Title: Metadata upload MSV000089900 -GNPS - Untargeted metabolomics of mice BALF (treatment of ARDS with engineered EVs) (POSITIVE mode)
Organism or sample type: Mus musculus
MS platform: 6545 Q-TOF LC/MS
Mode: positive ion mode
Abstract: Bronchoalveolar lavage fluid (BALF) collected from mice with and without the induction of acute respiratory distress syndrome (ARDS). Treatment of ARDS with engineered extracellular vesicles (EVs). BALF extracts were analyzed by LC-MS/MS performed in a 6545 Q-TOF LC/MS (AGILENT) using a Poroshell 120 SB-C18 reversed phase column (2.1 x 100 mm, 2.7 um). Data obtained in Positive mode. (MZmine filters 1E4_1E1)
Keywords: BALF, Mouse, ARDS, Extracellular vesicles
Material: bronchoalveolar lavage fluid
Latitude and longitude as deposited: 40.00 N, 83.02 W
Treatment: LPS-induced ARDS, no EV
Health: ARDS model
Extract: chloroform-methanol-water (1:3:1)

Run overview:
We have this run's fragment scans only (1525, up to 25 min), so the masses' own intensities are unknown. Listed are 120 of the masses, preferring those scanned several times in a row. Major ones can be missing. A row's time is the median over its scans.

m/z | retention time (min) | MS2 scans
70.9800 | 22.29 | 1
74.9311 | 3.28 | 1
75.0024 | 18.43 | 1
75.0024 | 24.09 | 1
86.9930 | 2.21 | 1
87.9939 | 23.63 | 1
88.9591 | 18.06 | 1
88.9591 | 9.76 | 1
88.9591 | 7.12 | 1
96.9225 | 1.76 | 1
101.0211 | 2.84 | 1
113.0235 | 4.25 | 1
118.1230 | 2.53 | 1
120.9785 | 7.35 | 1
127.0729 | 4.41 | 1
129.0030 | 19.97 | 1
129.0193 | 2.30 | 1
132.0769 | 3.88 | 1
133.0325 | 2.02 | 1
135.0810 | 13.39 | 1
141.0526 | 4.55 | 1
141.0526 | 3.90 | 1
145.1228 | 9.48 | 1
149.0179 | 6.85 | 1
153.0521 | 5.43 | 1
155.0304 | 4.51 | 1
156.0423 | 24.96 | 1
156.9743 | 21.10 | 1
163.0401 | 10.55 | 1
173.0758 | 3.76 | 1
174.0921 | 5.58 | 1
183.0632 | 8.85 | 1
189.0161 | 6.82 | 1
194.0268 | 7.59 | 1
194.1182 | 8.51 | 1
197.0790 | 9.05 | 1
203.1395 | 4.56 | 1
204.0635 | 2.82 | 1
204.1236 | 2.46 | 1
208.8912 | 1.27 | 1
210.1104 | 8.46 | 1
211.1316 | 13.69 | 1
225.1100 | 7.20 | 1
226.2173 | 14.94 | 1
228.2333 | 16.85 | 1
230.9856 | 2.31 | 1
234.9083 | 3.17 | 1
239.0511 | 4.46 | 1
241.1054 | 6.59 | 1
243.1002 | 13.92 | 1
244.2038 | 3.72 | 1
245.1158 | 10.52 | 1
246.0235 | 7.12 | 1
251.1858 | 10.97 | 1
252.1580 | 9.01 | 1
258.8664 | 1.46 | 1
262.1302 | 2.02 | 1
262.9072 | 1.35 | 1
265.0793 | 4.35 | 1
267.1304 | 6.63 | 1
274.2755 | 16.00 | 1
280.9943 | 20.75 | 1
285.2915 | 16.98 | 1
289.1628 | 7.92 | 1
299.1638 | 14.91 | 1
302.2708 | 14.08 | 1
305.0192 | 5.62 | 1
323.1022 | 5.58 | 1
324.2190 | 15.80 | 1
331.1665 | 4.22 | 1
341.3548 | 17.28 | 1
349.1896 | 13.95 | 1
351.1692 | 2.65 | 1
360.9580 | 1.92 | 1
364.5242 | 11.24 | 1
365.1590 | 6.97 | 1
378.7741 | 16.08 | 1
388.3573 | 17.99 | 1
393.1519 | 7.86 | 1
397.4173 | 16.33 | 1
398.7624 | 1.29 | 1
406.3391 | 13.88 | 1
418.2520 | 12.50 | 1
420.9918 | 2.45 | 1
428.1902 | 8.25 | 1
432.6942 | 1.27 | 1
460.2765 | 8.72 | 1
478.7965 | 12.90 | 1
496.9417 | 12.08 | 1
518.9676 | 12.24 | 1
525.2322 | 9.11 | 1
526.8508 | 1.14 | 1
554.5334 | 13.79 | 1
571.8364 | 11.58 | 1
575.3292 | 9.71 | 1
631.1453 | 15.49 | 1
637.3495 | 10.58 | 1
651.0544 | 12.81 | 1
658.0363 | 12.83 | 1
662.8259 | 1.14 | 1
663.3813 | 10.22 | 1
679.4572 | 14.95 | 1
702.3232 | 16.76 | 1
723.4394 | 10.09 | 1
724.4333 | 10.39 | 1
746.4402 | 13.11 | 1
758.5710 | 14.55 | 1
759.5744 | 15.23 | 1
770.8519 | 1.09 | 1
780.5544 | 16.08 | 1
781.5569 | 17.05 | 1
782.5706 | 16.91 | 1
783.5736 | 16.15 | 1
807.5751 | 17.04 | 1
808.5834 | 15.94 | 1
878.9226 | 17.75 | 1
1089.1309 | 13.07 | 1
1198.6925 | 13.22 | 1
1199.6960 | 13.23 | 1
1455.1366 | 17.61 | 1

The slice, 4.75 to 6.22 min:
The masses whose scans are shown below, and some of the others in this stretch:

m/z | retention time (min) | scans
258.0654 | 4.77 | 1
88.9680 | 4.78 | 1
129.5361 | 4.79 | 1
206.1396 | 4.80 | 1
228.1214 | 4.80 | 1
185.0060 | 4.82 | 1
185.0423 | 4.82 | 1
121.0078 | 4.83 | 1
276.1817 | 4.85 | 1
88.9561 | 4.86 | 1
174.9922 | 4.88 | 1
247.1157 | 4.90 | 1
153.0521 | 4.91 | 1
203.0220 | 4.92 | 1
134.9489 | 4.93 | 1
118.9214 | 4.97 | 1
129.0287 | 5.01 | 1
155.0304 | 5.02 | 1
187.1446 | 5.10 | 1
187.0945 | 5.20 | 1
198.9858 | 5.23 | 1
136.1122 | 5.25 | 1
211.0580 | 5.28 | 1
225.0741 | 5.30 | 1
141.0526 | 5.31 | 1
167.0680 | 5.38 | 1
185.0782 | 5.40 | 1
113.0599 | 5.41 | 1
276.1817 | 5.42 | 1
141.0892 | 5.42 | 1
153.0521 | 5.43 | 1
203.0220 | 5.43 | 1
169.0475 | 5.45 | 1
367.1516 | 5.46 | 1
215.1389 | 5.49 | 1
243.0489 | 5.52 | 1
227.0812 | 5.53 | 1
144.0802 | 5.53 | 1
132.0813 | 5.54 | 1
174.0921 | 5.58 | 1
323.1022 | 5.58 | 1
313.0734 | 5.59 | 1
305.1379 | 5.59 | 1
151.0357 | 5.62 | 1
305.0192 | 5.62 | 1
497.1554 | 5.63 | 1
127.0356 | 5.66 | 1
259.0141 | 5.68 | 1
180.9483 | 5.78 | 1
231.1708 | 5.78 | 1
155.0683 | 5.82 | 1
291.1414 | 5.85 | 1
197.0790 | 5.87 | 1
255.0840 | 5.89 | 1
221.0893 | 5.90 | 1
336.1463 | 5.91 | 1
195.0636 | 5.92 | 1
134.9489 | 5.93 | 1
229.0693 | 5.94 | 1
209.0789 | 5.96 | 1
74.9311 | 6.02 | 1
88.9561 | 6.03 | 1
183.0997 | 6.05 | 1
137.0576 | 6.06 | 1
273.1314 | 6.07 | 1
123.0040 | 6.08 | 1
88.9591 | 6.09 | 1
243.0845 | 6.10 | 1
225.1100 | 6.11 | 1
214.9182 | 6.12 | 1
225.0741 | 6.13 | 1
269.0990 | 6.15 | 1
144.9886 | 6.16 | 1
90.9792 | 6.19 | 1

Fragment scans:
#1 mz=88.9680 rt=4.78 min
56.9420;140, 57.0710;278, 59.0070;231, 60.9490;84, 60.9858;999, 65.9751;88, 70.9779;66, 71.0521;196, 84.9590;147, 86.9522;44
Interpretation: Likely inorganic or metal-containing ion.

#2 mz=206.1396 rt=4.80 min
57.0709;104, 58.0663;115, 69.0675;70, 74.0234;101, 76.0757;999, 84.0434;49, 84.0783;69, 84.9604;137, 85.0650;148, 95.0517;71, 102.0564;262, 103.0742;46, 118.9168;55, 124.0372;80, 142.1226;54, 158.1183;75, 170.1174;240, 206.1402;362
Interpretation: Tentatively Dexpanthenol, CC(C)(CO)C(O)C(=O)NCCCO (C9H19NO4, [M+H]+). Likely class: Fatty Acyls. A better scan would help confirm this.
Annotated peaks: 57.0709 C4H9+; 74.0234 C2H4NO2+; 76.0757 C3H10NO+; 85.0650 C5H9O+; 142.1226 C8H16NO+ (loss of CH2O2 + H2O); 158.1183 C8H16NO2+ (loss of CH4O2); 170.1174 C9H16NO2+ (loss of 2 H2O); 206.1402 C9H20NO4+ precursor
Candidates for C9H19NO4 [M+H]+, with the chance of each: Dexpanthenol, CC(C)(CO)C(O)C(=O)NCCCO 0.60; 2,3-dihydroxy-N-(3-hydroxypropyl)-3-methylpentanamide, CCC(C)(O)C(O)C(=O)NCCCO 0.05; 2,4-dihydroxy-2-(3-hydroxypropylamino)-3,3-dimethylbutanal, CC(C)(CO)C(O)(C=O)NCCCO 0.04; none of these 0.31

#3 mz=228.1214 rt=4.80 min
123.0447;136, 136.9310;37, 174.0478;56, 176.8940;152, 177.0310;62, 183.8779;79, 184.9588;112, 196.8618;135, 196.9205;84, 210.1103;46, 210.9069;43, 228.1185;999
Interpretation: Appears at about the same time as scan 2, and together they fit one molecule, C9H19NO4, as [M+H]+ there and [M+Na]+ here. Going by this scan only: Precursor loses H2O to 210.1103.

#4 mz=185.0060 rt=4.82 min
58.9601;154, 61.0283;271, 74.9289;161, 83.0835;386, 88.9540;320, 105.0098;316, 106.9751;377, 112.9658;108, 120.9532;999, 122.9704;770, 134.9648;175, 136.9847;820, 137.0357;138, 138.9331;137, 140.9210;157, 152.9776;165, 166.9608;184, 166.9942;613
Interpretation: Likely inorganic or metal-containing ion.

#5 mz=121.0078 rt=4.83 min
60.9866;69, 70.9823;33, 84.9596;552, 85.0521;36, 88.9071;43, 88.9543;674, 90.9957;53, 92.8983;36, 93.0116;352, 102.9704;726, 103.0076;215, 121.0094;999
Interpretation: Likely inorganic or metal-containing ion.

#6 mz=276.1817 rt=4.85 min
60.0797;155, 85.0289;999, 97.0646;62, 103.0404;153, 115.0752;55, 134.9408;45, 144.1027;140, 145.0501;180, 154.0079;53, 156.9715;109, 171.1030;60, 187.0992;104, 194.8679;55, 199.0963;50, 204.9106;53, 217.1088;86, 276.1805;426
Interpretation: Level 3: CAR 6:0;O | C13H25NO5 | [M+H]+.
Annotated peaks: 85.0289 C4H5O2+; 97.0646 C6H9O+; 115.0752 C6H11O2+; 144.1027 C7H14NO2+; 145.0501 C6H9O4+; 199.0963 C10H15O4+; 276.1805 C13H26NO5+ precursor

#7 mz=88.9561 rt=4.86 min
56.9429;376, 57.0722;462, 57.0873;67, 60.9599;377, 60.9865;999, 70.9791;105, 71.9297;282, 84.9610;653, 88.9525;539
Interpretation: Likely inorganic or metal-containing ion.

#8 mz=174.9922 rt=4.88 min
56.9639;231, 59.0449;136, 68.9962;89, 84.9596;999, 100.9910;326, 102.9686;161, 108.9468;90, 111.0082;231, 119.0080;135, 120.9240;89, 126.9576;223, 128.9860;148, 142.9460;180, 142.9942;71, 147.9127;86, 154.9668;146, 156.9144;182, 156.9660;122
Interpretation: Likely inorganic or metal-containing ion.

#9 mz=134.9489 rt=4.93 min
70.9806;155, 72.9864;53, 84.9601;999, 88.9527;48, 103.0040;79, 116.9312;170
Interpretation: Likely inorganic or metal-containing ion.

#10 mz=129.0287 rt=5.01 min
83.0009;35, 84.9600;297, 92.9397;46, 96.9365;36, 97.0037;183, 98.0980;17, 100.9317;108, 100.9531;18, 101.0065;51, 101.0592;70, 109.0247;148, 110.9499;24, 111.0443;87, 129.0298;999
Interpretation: Likely inorganic or metal-containing ion. A better scan would help confirm this.

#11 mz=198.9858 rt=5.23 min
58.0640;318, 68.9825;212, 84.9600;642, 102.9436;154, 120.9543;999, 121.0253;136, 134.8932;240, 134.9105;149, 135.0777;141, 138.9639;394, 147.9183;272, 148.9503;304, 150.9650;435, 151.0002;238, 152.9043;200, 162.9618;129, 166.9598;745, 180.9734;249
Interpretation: Likely inorganic or metal-containing ion.

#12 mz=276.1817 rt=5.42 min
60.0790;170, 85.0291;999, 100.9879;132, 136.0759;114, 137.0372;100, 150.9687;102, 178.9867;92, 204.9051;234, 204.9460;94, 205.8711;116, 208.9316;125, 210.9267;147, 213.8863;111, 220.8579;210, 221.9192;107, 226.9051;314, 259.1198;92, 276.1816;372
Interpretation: Tentative composition C13H26NO5+.

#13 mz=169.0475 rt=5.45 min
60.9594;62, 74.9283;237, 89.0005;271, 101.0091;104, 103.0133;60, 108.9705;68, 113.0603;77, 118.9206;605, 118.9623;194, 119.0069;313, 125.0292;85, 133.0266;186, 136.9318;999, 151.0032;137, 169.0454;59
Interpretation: Precursor loses 2 H2O to 133.0266.

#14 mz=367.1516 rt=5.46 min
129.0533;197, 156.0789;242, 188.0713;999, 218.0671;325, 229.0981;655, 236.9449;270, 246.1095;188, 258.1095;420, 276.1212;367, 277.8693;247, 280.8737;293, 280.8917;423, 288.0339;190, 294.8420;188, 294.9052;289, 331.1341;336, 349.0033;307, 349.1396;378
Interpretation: Tentative composition C17H23N2O7+.

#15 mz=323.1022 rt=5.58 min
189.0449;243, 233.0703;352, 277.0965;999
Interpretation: Likely metal adduct ion.

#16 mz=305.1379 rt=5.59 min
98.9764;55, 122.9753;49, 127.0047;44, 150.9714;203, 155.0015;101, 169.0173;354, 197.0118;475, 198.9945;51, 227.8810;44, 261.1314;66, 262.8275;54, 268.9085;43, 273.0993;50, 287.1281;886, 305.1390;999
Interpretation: Tentative composition C17H21O5+.

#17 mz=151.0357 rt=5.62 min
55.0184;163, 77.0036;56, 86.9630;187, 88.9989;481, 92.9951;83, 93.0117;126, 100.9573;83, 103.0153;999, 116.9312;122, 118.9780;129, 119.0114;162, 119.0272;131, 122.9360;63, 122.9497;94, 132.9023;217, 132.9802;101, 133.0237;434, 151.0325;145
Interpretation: Precursor loses H2O to 133.0237.

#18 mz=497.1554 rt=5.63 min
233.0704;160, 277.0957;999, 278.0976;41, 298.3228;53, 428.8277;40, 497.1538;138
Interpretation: Formula candidates: C23H26N2NaO9+, score 0.14.

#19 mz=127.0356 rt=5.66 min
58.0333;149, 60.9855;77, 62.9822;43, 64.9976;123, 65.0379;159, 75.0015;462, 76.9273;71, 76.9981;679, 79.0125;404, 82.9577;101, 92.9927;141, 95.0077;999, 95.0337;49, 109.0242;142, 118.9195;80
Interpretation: Likely magnesium adduct ion: MgC3H7N2O2+.

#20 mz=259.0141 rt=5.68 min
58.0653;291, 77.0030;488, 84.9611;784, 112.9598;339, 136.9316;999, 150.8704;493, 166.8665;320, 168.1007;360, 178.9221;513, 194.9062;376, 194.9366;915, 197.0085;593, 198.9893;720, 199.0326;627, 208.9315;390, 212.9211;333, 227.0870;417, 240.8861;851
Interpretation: Likely inorganic or metal-containing ion.

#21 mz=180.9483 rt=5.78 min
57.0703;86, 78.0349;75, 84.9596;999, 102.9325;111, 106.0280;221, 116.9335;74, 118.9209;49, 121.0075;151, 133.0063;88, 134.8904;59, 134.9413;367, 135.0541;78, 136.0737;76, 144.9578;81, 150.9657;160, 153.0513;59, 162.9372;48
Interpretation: Likely inorganic or metal-containing ion.

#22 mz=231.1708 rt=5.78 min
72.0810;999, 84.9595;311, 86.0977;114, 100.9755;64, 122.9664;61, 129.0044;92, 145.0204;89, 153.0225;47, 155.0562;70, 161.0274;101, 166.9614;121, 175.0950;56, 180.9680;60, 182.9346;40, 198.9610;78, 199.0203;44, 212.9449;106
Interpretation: Tentative composition C11H23N2O3+. Likely class: Carboxylic acids and derivatives.
Annotated peaks: 72.0810 C4H10N+
Candidates for C11H22N2O3 [M+H]+, with the chance of each: Valylleucine, CC(C)CC(NC(=O)C(N)C(C)C)C(=O)O 0.19; ValylIsoleucine, CCC(C)C(NC(=O)C(N)C(C)C)C(=O)O 0.06; none of these 0.75

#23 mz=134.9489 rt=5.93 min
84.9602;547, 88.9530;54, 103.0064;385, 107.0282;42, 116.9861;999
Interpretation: Likely inorganic or metal-containing ion.

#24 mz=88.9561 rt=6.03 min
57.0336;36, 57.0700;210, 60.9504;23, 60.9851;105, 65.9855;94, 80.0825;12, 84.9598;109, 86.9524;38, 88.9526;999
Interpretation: Likely inorganic or metal-containing ion. A better scan would help confirm this.

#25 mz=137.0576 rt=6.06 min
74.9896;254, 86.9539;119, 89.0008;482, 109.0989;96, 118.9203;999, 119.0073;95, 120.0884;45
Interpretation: The ion is C6H10NaO2+. This ion alone may not settle the call. Some main peaks are unassigned, so the spectrum may be mixed.

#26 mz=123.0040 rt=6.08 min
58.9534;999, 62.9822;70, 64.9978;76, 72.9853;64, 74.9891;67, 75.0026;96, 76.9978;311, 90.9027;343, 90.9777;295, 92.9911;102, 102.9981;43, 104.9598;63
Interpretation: Likely inorganic or metal-containing ion. A better scan would help confirm this.

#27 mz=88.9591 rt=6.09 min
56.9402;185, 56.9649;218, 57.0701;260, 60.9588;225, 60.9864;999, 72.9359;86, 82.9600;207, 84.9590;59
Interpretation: Likely inorganic or metal-containing ion.

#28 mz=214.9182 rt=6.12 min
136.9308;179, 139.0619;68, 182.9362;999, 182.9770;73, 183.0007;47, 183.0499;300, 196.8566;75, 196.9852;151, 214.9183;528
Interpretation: Likely inorganic or metal-containing ion. A better scan would help confirm this.

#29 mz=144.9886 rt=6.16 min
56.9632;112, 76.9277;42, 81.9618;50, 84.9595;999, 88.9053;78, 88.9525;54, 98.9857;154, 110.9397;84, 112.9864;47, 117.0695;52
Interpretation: Likely inorganic or metal-containing ion.

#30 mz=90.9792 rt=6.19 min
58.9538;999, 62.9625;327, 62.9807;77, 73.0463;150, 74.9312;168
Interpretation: Likely inorganic or metal-containing ion.

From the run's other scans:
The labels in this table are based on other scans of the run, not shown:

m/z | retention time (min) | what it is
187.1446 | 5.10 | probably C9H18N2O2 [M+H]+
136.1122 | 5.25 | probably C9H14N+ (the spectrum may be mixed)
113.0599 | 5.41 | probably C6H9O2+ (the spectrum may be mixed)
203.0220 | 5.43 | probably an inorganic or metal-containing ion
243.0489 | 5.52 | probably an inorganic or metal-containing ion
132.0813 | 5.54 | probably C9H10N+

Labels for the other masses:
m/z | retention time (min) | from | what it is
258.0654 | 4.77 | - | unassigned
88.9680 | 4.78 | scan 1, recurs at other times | probably an inorganic or metal-containing ion (perhaps background, or a peak's tail)
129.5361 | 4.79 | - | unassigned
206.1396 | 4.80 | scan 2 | tentatively Dexpanthenol, C9H19NO4 [M+H]+
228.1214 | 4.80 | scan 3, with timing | probably [M+Na]+ of the molecule that gives 206.1396 (tentatively Dexpanthenol)
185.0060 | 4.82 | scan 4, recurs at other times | probably an inorganic or metal-containing ion (perhaps background, or a peak's tail)
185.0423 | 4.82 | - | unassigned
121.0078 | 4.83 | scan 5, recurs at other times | probably an inorganic or metal-containing ion (perhaps background, or a peak's tail)
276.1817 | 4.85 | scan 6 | CAR 6:0;O, C13H25NO5 [M+H]+
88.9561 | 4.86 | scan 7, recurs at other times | probably an inorganic or metal-containing ion (perhaps background, or a peak's tail)
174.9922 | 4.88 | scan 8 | probably an inorganic or metal-containing ion
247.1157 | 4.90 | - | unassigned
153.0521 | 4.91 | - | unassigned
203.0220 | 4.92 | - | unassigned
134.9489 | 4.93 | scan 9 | probably an inorganic or metal-containing ion
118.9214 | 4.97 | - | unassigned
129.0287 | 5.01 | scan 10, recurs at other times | probably an inorganic or metal-containing ion (perhaps background, or a peak's tail)
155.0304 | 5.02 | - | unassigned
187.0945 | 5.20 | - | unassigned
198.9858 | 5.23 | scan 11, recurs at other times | probably an inorganic or metal-containing ion (perhaps background, or a peak's tail)
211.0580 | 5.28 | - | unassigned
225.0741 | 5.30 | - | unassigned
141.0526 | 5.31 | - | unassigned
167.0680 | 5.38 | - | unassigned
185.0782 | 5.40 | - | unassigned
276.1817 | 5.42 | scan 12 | tentatively C13H26NO5+
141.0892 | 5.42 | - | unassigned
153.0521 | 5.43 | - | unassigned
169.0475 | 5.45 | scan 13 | unassigned
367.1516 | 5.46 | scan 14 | tentatively C17H23N2O7+
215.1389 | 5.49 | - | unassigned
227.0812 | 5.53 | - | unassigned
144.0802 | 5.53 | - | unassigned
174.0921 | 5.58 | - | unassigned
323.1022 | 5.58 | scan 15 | probably a metal adduct ion
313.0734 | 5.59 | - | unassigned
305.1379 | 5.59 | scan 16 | tentatively C17H21O5+
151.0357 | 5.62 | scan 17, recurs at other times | unassigned (perhaps background, or a peak's tail)
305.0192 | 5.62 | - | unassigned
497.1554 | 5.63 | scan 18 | unassigned
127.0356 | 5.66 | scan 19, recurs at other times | probably a magnesium adduct ion (perhaps background, or a peak's tail)
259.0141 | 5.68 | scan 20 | probably an inorganic or metal-containing ion
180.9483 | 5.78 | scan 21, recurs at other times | probably an inorganic or metal-containing ion (perhaps background, or a peak's tail)
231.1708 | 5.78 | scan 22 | tentatively C11H23N2O3+
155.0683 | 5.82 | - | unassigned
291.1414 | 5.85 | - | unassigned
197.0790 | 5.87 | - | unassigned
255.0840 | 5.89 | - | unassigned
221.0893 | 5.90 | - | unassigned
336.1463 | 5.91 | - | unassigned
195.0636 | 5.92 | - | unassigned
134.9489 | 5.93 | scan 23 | probably an inorganic or metal-containing ion
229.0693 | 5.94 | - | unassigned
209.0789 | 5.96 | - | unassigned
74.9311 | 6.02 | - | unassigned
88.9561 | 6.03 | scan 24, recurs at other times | probably an inorganic or metal-containing ion (perhaps background, or a peak's tail)
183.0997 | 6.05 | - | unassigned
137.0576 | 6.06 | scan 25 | probably C6H10NaO2+ (the spectrum may be mixed)
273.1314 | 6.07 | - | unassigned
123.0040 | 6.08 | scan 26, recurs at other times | probably an inorganic or metal-containing ion (perhaps background, or a peak's tail)
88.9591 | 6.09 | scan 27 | probably an inorganic or metal-containing ion
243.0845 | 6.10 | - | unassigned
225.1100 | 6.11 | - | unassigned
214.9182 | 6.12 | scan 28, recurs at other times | probably an inorganic or metal-containing ion (perhaps background, or a peak's tail)
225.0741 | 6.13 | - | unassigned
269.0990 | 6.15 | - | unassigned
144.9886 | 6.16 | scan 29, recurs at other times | probably an inorganic or metal-containing ion (perhaps background, or a peak's tail)
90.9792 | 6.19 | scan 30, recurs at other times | probably an inorganic or metal-containing ion (perhaps background, or a peak's tail)

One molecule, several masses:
- At 4.80 min, 2 masses probably come from one molecule, tentatively Dexpanthenol (C9H19NO4): 206.1396 [M+H]+ and 228.1214 [M+Na]+.